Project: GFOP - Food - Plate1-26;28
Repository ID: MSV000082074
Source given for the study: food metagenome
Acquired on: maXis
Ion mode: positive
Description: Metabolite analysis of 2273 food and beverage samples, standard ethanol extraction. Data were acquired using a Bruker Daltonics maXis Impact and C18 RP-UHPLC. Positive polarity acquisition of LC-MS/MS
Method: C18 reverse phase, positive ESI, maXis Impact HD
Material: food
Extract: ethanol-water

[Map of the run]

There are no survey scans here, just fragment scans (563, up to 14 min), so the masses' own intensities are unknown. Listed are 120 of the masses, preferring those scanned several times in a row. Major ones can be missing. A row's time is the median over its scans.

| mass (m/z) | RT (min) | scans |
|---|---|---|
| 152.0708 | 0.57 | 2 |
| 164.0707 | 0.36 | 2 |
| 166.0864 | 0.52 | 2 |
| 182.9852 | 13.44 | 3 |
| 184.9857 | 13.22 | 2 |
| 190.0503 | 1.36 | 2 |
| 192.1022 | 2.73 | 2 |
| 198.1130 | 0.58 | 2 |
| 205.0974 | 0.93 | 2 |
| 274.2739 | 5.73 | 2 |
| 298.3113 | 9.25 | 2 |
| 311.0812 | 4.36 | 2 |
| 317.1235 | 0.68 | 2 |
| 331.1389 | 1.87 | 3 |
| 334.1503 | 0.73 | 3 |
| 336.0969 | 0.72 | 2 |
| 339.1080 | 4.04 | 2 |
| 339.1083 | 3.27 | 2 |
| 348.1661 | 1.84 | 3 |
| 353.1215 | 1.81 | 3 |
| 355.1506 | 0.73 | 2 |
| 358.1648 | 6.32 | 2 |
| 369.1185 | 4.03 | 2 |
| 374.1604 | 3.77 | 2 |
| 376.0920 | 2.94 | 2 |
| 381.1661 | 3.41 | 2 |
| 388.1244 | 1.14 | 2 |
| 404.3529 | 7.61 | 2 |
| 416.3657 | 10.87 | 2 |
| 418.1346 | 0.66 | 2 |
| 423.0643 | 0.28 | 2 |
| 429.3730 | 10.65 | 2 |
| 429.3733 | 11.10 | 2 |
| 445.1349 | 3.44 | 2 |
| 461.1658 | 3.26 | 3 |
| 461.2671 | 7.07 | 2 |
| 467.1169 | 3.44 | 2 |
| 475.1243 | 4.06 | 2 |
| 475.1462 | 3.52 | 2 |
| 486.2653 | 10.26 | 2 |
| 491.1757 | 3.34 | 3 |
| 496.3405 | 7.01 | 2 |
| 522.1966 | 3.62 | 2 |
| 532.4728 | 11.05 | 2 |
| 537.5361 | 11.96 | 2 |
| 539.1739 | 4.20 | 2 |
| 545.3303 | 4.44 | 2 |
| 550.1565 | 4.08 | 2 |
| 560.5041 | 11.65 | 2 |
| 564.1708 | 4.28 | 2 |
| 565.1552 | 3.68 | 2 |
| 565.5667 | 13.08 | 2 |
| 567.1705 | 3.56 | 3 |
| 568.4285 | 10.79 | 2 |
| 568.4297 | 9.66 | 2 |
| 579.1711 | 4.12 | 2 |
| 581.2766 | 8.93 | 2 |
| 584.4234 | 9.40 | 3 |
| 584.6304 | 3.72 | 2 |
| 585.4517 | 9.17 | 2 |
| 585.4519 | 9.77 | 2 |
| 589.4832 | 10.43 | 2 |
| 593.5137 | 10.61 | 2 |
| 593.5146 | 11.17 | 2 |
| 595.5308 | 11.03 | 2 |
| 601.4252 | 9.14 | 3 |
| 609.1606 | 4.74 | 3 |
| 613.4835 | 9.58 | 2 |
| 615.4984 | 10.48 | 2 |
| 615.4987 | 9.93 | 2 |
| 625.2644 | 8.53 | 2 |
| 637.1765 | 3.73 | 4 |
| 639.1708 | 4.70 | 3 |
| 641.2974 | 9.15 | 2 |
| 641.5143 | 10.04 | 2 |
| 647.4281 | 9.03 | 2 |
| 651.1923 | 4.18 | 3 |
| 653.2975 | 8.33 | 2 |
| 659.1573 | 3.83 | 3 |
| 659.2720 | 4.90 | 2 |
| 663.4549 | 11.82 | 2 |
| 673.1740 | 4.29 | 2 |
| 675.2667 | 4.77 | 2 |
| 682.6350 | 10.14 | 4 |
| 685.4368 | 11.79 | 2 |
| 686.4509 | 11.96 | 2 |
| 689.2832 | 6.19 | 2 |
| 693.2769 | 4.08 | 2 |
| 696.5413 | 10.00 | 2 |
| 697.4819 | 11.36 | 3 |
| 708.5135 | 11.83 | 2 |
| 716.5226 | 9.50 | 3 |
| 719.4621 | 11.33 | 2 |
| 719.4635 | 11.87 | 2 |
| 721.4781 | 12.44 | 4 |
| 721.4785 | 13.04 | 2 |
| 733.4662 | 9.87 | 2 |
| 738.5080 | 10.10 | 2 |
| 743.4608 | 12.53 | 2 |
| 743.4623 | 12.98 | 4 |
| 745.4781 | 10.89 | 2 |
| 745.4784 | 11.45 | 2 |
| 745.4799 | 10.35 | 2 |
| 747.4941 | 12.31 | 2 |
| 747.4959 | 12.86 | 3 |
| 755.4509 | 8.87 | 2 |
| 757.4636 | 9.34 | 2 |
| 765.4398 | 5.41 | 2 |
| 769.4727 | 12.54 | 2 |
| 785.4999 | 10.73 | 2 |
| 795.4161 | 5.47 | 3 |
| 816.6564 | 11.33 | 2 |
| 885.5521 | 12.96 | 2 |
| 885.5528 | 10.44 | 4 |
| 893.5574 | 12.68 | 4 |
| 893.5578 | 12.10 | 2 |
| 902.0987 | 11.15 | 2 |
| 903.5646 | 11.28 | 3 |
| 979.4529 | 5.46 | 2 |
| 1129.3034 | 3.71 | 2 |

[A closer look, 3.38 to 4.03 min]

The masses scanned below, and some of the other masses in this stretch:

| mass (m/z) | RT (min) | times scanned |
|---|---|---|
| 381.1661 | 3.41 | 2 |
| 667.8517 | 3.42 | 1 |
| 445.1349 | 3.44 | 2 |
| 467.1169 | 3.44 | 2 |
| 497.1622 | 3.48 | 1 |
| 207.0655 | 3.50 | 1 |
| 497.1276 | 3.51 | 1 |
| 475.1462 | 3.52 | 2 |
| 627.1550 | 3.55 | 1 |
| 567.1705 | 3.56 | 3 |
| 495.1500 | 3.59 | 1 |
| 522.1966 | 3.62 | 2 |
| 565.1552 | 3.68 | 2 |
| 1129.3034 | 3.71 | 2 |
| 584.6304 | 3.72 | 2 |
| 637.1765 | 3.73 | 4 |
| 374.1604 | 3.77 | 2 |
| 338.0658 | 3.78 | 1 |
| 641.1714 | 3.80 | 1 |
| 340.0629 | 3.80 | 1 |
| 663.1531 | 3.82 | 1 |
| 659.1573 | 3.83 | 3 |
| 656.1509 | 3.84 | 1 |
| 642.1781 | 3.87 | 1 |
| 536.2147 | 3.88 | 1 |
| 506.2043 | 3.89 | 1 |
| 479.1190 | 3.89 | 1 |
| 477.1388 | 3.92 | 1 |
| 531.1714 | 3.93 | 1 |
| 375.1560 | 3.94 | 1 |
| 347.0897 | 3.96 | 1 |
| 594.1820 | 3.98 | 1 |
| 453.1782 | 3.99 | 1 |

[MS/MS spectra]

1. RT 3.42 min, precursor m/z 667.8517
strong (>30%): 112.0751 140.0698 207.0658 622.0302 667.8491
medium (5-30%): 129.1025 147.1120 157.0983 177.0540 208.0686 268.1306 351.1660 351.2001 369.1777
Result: Small ions: 129.1025 C6H13N2O+.

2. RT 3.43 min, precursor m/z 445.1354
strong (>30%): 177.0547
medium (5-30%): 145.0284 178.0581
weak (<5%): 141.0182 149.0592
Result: Likely formula C19H24O12 ([M+H]+, ion C19H25O12+). Estimated probability 0.99. Likely class: Organooxygen compounds.
Peaks:
- 145.0284: C9H5O2+
- 177.0547: C10H9O3+

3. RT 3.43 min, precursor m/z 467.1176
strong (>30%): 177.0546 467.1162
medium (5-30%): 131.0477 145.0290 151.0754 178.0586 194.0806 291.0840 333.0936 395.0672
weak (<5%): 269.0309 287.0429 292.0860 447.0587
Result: Comes out with scan 2, and together they fit one molecule, C19H24O12, as [M+H]+ there and [M+Na]+ here. [M+Na]+ of C19H24O12; a weak lead is COc1cc(C=CC(=O)OCC(O)COC2OC(C(=O)O)C(O)C(O)C2O)ccc1O or something close to it. Estimated probability 0.58. Likely class: Organooxygen compounds.
Structure candidates for C19H24O12 [M+Na]+, most likely first:
- COc1cc(C=CC(=O)OCC(O)COC2OC(C(=O)O)C(O)C(O)C2O)ccc1O 14%
- COc1cc(C=CC(=O)OCC(CO)OC2OC(C(=O)O)C(O)C(O)C2O)ccc1O (in silico) 3%
- something else 83%
Peaks:
- 131.0477: C7H8NaO+
- 145.0290: C9H5O2+
- 151.0754: C9H11O2+
- 177.0546: C10H9O3+
- 291.0840: C13H16NaO6+
- 333.0936: C15H18NaO7+
- 467.1162: precursor

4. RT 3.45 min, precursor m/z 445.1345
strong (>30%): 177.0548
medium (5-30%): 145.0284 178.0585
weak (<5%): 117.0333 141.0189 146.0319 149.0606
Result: Appears at about the same time as scan 3, and together they fit one molecule, C19H24O12, as [M+Na]+ there and [M+H]+ here. That would make the ion C19H25O12+.
Peaks:
- 145.0284: C9H5O2+
- 177.0548: C10H9O3+

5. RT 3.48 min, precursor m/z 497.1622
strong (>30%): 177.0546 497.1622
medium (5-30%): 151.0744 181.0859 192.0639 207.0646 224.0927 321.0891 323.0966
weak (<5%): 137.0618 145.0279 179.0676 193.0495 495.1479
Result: Best ion formula, uncertain: C21H30NaO12+. This scan alone may not settle the call. Estimated probability 0.73.
Peaks:
- 145.0279: C9H5O2+
- 151.0744: C9H11O2+
- 177.0546: C10H9O3+
- 179.0676: C8H12NaO3+
- 181.0859: C10H13O3+
- 193.0495: C10H9O4+
- 207.0646: C11H11O4+
- 323.0966: C12H19O10+
- 497.1622: precursor

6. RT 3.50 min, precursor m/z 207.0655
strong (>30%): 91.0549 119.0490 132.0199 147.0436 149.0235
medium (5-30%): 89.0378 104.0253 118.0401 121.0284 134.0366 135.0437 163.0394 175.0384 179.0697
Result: Likely Sinapic acid, COc1cc(C=CC(=O)O)cc(OC)c1O (C11H12O5, [M+H-H2O]+). Estimated probability 0.81. Likely class: Cinnamic acids and derivatives.
Structure candidates for C11H12O5 [M+H-H2O]+, most likely first:
- Sinapic acid, COc1cc(C=CC(=O)O)cc(OC)c1O 81%
- something else 19%
Peaks:
- 89.0378: C7H5+
- 91.0549: C7H7+ benzyl/tropylium
- 104.0253: C7H4O+•
- 119.0490: C8H7O+ (loss of C3H4O3)
- 121.0284: C7H5O2+ (loss of C4H6O2)
- 134.0366: C8H6O2+•
- 135.0437: C8H7O2+ (loss of C3H4O2)
- 147.0436: C9H7O2+ coumaroyl acylium
- 149.0235: C8H5O3+ (loss of C3H6O)
- 163.0394: C9H7O3+ caffeoyl acylium
- 175.0384: C10H7O3+ (loss of CH4O)
- 179.0697: C10H11O3+ (loss of CO)

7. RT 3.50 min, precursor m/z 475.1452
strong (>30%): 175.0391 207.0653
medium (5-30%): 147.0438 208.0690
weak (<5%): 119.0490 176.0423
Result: The ion is C20H27O13+. Estimated probability 0.98. Likely class: Organooxygen compounds.
Peaks:
- 147.0438: C9H7O2+
- 175.0391: C10H7O3+
- 207.0653: C11H11O4+

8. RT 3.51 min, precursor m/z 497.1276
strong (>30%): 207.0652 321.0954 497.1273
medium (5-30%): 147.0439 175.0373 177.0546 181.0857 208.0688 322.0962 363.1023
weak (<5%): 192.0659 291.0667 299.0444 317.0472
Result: Likely formula C20H26O13 ([M+Na]+, ion C20H26NaO13+). Estimated probability 0.93.
Structure candidates for C20H26O13 [M+Na]+, most likely first:
- COc1cc(C=CC(=O)OCC(O)COC2OC(C(=O)O)C(O)C(O)C2O)cc(OC)c1O (in silico) 13%
- something else 87%
Peaks:
- 147.0439: C9H7O2+
- 175.0373: C8H8NaO3+
- 177.0546: C10H9O3+
- 181.0857: C10H13O3+
- 207.0652: C11H11O4+
- 317.0472: C10H14NaO10+
- 321.0954: C14H18NaO7+
- 497.1273: precursor

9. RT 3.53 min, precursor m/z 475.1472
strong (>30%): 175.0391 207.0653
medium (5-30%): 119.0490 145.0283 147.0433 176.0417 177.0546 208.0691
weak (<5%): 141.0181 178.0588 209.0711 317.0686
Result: Comes out with scan 8, and together they fit one molecule, C20H26O13, as [M+Na]+ there and [M+H]+ here. So this ion is probably C20H27O13+.
Peaks:
- 119.0490: C8H7O+
- 145.0283: C9H5O2+
- 147.0433: C9H7O2+
- 175.0391: C10H7O3+
- 177.0546: C10H9O3+
- 207.0653: C11H11O4+

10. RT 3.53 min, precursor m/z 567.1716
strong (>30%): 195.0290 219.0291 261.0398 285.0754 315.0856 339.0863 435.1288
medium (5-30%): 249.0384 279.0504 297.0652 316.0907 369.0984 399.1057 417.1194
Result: [M+H]+ of C26H30O14; a weak lead is O=C1CC(c2ccc(O)cc2)Oc2cc(O)c(C3OC(CO)C(O)C(O)C3OC3OCC(O)C(O)C3O)c(O)c21 or something close to it. Estimated probability 0.52. Likely class: Flavonoids.
Peaks:
- 195.0290: C9H7O5+
- 219.0291: C11H7O5+
- 249.0384: C12H9O6+
- 261.0398: C13H9O6+
- 279.0504: C13H11O7+
- 285.0754: C16H13O5+
- 315.0856: C17H15O6+
- 339.0863: C19H15O6+
- 369.0984: C20H17O7+
- 417.1194: C21H21O9+
- 435.1288: C21H23O10+

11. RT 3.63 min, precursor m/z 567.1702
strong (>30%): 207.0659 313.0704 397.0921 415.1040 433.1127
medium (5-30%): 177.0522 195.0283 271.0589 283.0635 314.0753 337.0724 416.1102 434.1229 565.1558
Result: The ion is C26H31O14+. Estimated probability 0.96.
Peaks:
- 195.0283: C9H7O5+
- 207.0659: C11H11O4+
- 313.0704: C17H13O6+
- 415.1040: C21H19O9+
- 433.1127: C21H21O10+

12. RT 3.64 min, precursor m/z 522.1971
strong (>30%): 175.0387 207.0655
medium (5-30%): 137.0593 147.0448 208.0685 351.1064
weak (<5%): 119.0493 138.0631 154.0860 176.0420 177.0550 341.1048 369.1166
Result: The ion is C25H32NO11+. Estimated probability 1.00.
Peaks:
- 137.0593: C8H9O2+
- 147.0448: C9H7O2+
- 175.0387: C10H7O3+
- 207.0655: C11H11O4+
- 351.1064: C17H19O8+

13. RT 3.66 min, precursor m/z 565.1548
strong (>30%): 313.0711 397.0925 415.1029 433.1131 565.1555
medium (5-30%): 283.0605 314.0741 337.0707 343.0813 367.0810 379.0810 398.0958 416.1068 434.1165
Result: The ion is C26H29O14+. Estimated probability 1.00. Likely class: Flavonoids.
Peaks:
- 283.0605: C16H11O5+
- 313.0711: C17H13O6+
- 337.0707: C19H13O6+
- 343.0813: C18H15O7+
- 367.0810: C20H15O7+
- 397.0925: C21H17O8+
- 415.1029: C21H19O9+
- 433.1131: C21H21O10+
- 565.1555: precursor

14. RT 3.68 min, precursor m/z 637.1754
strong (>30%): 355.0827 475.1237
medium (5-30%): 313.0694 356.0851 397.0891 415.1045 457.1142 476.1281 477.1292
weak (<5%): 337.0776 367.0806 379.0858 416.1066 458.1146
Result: Likely formula C29H32O16 ([M+H]+, ion C29H33O16+). Estimated probability 0.99. Likely class: Flavonoids.
Peaks:
- 313.0694: C17H13O6+
- 355.0827: C19H15O7+
- 457.1142: C23H21O10+
- 475.1237: C23H23O11+

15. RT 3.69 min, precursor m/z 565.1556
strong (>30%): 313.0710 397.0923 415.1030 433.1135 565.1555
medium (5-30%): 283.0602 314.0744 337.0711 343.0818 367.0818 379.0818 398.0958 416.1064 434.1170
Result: The ion is C26H29O14+. Estimated probability 1.00.
Peaks:
- 283.0602: C16H11O5+
- 313.0710: C17H13O6+
- 337.0711: C19H13O6+
- 343.0818: C18H15O7+
- 367.0818: C20H15O7+
- 397.0923: C21H17O8+
- 415.1030: C21H19O9+
- 433.1135: C21H21O10+
- 565.1555: precursor

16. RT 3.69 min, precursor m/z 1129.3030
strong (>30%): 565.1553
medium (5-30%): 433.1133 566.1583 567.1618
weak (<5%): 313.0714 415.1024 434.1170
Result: The ion is C52H57O28+. Some main peaks are unassigned, so the spectrum may be mixed.

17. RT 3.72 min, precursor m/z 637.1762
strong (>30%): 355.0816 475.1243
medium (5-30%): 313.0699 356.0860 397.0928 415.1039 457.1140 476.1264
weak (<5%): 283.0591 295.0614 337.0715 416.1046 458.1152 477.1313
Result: Likely formula C29H32O16 ([M+H]+, ion C29H33O16+). Estimated probability 0.99.
Peaks:
- 313.0699: C17H13O6+
- 355.0816: C19H15O7+
- 397.0928: C21H17O8+
- 415.1039: C21H19O9+
- 457.1140: C23H21O10+
- 475.1243: C23H23O11+

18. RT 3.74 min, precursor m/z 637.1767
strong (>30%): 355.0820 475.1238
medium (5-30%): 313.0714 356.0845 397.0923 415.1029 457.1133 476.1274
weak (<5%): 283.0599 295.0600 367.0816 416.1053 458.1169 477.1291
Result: Likely formula C29H32O16 ([M+H]+, ion C29H33O16+). Estimated probability 0.99. Likely class: Flavonoids.
Peaks:
- 313.0714: C17H13O6+
- 355.0820: C19H15O7+
- 397.0923: C21H17O8+
- 415.1029: C21H19O9+
- 457.1133: C23H21O10+
- 475.1238: C23H23O11+

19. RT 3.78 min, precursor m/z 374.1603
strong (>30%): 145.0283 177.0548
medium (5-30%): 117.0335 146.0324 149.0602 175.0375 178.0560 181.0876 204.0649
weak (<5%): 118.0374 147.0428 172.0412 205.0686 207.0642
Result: [M+H]+ of C20H23NO6; a weak lead is COc1cc(C=CC(=O)NCCc2cc(OC)c(O)c(OC)c2)ccc1O or something close to it. Estimated probability 0.52. Likely class: Cinnamic acids and derivatives.
Structure candidates for C20H23NO6 [M+H]+, most likely first:
- COc1cc(C=CC(=O)NCCc2cc(OC)c(O)c(OC)c2)ccc1O 40%
- something else 60%
Peaks:
- 117.0335: C8H5O+
- 145.0283: C9H5O2+
- 149.0602: C9H9O2+
- 177.0548: C10H9O3+
- 204.0649: C11H10NO3+

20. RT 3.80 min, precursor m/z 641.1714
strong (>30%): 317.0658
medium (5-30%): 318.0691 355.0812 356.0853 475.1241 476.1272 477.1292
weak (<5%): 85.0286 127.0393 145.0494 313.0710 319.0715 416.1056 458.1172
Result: [M+H]+ of C28H32O17; a weak lead is RH-Mpap, COc1cc(O)c2c(=O)c(OC3OC(CO)C(O)C(O)C3OC3OC(CO)C(O)C(O)C3O)c(-c3ccc(O)c(O)c3)oc2c1 or something close to it. Another ion of the same compound would help confirm this. Estimated probability 0.55.
Peaks:
- 317.0658: C16H13O7+
- 355.0812: C19H15O7+
- 475.1241: C23H23O11+

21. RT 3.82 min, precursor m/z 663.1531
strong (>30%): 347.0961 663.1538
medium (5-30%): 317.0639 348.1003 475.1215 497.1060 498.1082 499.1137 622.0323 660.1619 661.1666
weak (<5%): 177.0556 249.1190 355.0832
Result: Appears at about the same time as scan 20, and together they fit one molecule, C28H32O17, as [M+H]+ there and [M+Na]+ here. So this ion is probably C28H32NaO17+.

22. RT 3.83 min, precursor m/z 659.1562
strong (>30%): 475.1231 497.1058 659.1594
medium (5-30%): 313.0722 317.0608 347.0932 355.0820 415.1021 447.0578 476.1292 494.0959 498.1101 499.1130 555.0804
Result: Likely formula C29H32O16 ([M+Na]+, ion C29H32NaO16+). Estimated probability 0.95.
Peaks:
- 355.0820: C19H15O7+
- 415.1021: C21H19O9+
- 497.1058: C23H22NaO11+
- 659.1594: precursor

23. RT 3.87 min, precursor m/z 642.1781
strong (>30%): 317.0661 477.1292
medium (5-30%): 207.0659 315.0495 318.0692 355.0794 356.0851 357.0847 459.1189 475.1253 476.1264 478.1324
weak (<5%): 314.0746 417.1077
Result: Ranked ion formulas (unconfirmed): C26H32N3O16+, score 0.64. The first would be C26H31N3O16 as [M+H]+. Under C26H32N3O16+: fragments: 477.1292 C25H21N2O8+, 476.1264 C15H26NO16+, 475.1253 C23H23O11+, 459.1189 C25H19N2O7+, 417.1077 C23H17N2O6+, 317.0661 C16H13O7+, 315.0495 C16H11O7+, 207.0659 C11H11O4+.

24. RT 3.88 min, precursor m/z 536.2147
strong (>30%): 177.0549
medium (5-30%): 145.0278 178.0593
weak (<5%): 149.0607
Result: The ion is C26H34NO11+. Estimated probability 0.97.
Peaks:
- 145.0278: C9H5O2+
- 177.0549: C10H9O3+

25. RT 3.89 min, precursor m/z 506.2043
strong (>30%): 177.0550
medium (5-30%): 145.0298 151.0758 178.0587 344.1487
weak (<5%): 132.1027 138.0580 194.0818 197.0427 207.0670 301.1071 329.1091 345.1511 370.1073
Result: Likely formula C25H31NO10 ([M+H]+, ion C25H32NO10+). Estimated probability 0.95. Likely class: Organooxygen compounds.
Structure candidates for C25H31NO10 [M+H]+, most likely first:
- Cimicifugamide, COc1cc(CCNC(=O)C=Cc2ccc(OC3OC(CO)C(O)C(O)C3O)c(OC)c2)ccc1O 28%
- COc1cc(C=CC(=O)NCCc2ccc(OC3OC(CO)C(O)C(O)C3O)c(OC)c2)ccc1O (in silico) 13%
- something else 59%
Peaks:
- 151.0758: C9H11O2+
- 177.0550: C10H9O3+
- 344.1487: C19H22NO5+

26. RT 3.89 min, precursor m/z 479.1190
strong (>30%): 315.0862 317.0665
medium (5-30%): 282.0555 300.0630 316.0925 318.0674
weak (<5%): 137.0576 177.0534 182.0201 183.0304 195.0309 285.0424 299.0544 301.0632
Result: The ion is C22H23O12+. Estimated probability 0.96. Likely class: Flavonoids.
Peaks:
- 315.0862: C17H15O6+
- 317.0665: C16H13O7+

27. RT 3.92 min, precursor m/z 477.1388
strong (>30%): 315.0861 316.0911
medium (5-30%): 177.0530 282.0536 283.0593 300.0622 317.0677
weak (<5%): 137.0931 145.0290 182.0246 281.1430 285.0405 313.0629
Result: [M+H]+ of C23H24O11; probably cirsimarin, COc1cc2oc(-c3ccc(OC4OC(CO)C(O)C(O)C4O)cc3)cc(=O)c2c(O)c1OC or a near isomer. Estimated probability 0.75.
Peaks:
- 283.0593: C16H11O5+
- 285.0405: C15H9O6+
- 300.0622: C16H12O6+•
- 315.0861: C17H15O6+

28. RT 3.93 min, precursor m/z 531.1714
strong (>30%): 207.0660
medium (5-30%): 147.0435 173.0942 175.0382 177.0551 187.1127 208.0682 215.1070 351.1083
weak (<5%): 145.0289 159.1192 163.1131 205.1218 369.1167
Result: The ion is C23H31O14+. Estimated probability 1.00. Likely class: Cinnamic acids and derivatives.
Peaks:
- 147.0435: C9H7O2+
- 175.0382: C10H7O3+
- 177.0551: C10H9O3+
- 187.1127: C13H15O+
- 207.0660: C11H11O4+
- 215.1070: C14H15O2+
- 351.1083: C17H19O8+
- 369.1167: C17H21O9+

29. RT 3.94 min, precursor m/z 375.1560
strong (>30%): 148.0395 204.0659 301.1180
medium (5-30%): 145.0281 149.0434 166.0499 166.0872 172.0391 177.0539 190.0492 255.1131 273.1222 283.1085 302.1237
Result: Likely formula C19H22N2O6 ([M+H]+, ion C19H23N2O6+). Estimated probability 0.83.
Peaks:
- 145.0281: C9H5O2+
- 148.0395: C8H6NO2+
- 166.0499: C8H8NO3+
- 166.0872: C9H12NO2+
- 172.0391: C10H6NO2+
- 177.0539: C10H9O3+
- 190.0492: C10H8NO3+
- 204.0659: C11H10NO3+
- 255.1131: C15H15N2O2+
- 273.1222: C15H17N2O3+
- 283.1085: C16H15N2O3+ (loss of C3H8O3)
- 301.1180: C16H17N2O4+ (loss of C3H6O2)

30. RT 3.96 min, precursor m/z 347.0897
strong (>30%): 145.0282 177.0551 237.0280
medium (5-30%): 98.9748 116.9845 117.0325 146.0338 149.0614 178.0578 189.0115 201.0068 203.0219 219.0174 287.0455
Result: Best ion formula, uncertain: C19H16NaO5+. Another ion of the same compound would help confirm this. Estimated probability 0.72.
Peaks:
- 145.0282: C9H5O2+
- 177.0551: C10H9O3+

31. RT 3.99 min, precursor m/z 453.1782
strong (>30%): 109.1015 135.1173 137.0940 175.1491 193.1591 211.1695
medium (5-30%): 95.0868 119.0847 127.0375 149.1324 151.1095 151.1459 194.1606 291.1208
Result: Small ions: 149.1324 C11H17+, 135.1173 C10H15+, 109.1015 C8H13+.

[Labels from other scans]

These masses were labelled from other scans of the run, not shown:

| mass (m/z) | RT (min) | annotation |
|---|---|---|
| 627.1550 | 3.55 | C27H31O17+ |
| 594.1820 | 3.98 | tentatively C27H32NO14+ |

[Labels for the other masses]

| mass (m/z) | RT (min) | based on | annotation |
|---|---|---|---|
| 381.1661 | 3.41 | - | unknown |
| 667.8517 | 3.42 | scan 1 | unknown |
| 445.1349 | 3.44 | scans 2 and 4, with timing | probably [M+H]+ of the molecule that gives 467.1169 (C19H24O12) |
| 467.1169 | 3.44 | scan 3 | tentatively COc1cc(C=CC(=O)OCC(O)COC2OC(C(=O)O)C(O)C(O)C2O)ccc1O or an isomer, C19H24O12 [M+Na]+ |
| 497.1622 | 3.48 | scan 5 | tentatively C21H30NaO12+ |
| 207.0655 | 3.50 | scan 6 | likely Sinapic acid, C11H12O5 [M+H-H2O]+ |
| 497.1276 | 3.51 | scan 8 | probably C20H26O13 [M+Na]+ |
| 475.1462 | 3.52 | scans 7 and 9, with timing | probably [M+H]+ of the molecule that gives 497.1276 (C20H26O13) |
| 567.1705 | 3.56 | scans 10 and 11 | tentatively O=C1CC(c2ccc(O)cc2)Oc2cc(O)c(C3OC(CO)C(O)C(O)C3OC3OCC(O)C(O)C3O)c(O)c21 or an isomer, C26H30O14 [M+H]+ |
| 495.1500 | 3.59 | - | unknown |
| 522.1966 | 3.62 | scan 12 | C25H32NO11+ |
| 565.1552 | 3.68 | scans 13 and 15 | C26H29O14+ |
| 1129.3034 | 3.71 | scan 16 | probably C52H57O28+ (the spectrum may be mixed) |
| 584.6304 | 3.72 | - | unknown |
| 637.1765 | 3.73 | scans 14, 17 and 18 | probably C29H32O16 [M+H]+ |
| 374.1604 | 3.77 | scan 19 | tentatively COc1cc(C=CC(=O)NCCc2cc(OC)c(O)c(OC)c2)ccc1O or an isomer, C20H23NO6 [M+H]+ |
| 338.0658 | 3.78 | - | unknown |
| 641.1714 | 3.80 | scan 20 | tentatively RH-Mpap or an isomer, C28H32O17 [M+H]+ |
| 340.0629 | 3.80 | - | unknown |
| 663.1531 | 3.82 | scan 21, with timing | probably [M+Na]+ of the molecule that gives 641.1714 (tentatively RH-Mpap or an isomer) |
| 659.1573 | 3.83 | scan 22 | probably C29H32O16 [M+Na]+ |
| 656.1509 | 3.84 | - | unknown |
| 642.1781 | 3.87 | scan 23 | unknown |
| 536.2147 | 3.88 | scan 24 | C26H34NO11+ |
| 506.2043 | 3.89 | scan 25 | probably C25H31NO10 [M+H]+ |
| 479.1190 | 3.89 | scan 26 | C22H23O12+ |
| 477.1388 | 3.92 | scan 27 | likely cirsimarin or an isomer, C23H24O11 [M+H]+ |
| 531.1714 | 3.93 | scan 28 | C23H31O14+ |
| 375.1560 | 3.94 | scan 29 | probably C19H22N2O6 [M+H]+ |
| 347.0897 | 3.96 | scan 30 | tentatively C19H16NaO5+ |
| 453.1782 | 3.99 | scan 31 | unknown |

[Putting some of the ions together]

- At 3.44 min, 2 masses probably come from one molecule, tentatively COc1cc(C=CC(=O)OCC(O)COC2OC(C(=O)O)C(O)C(O)C2O)ccc1O or an isomer (C19H24O12): 467.1169 [M+Na]+ and 445.1349 [M+H]+.
- At 3.51 min, 2 masses probably come from one molecule, C20H26O13: 497.1276 [M+Na]+ and 475.1462 [M+H]+.
- At 3.80 min, 2 masses probably come from one molecule, tentatively RH-Mpap or an isomer (C28H32O17): 641.1714 [M+H]+ and 663.1531 [M+Na]+.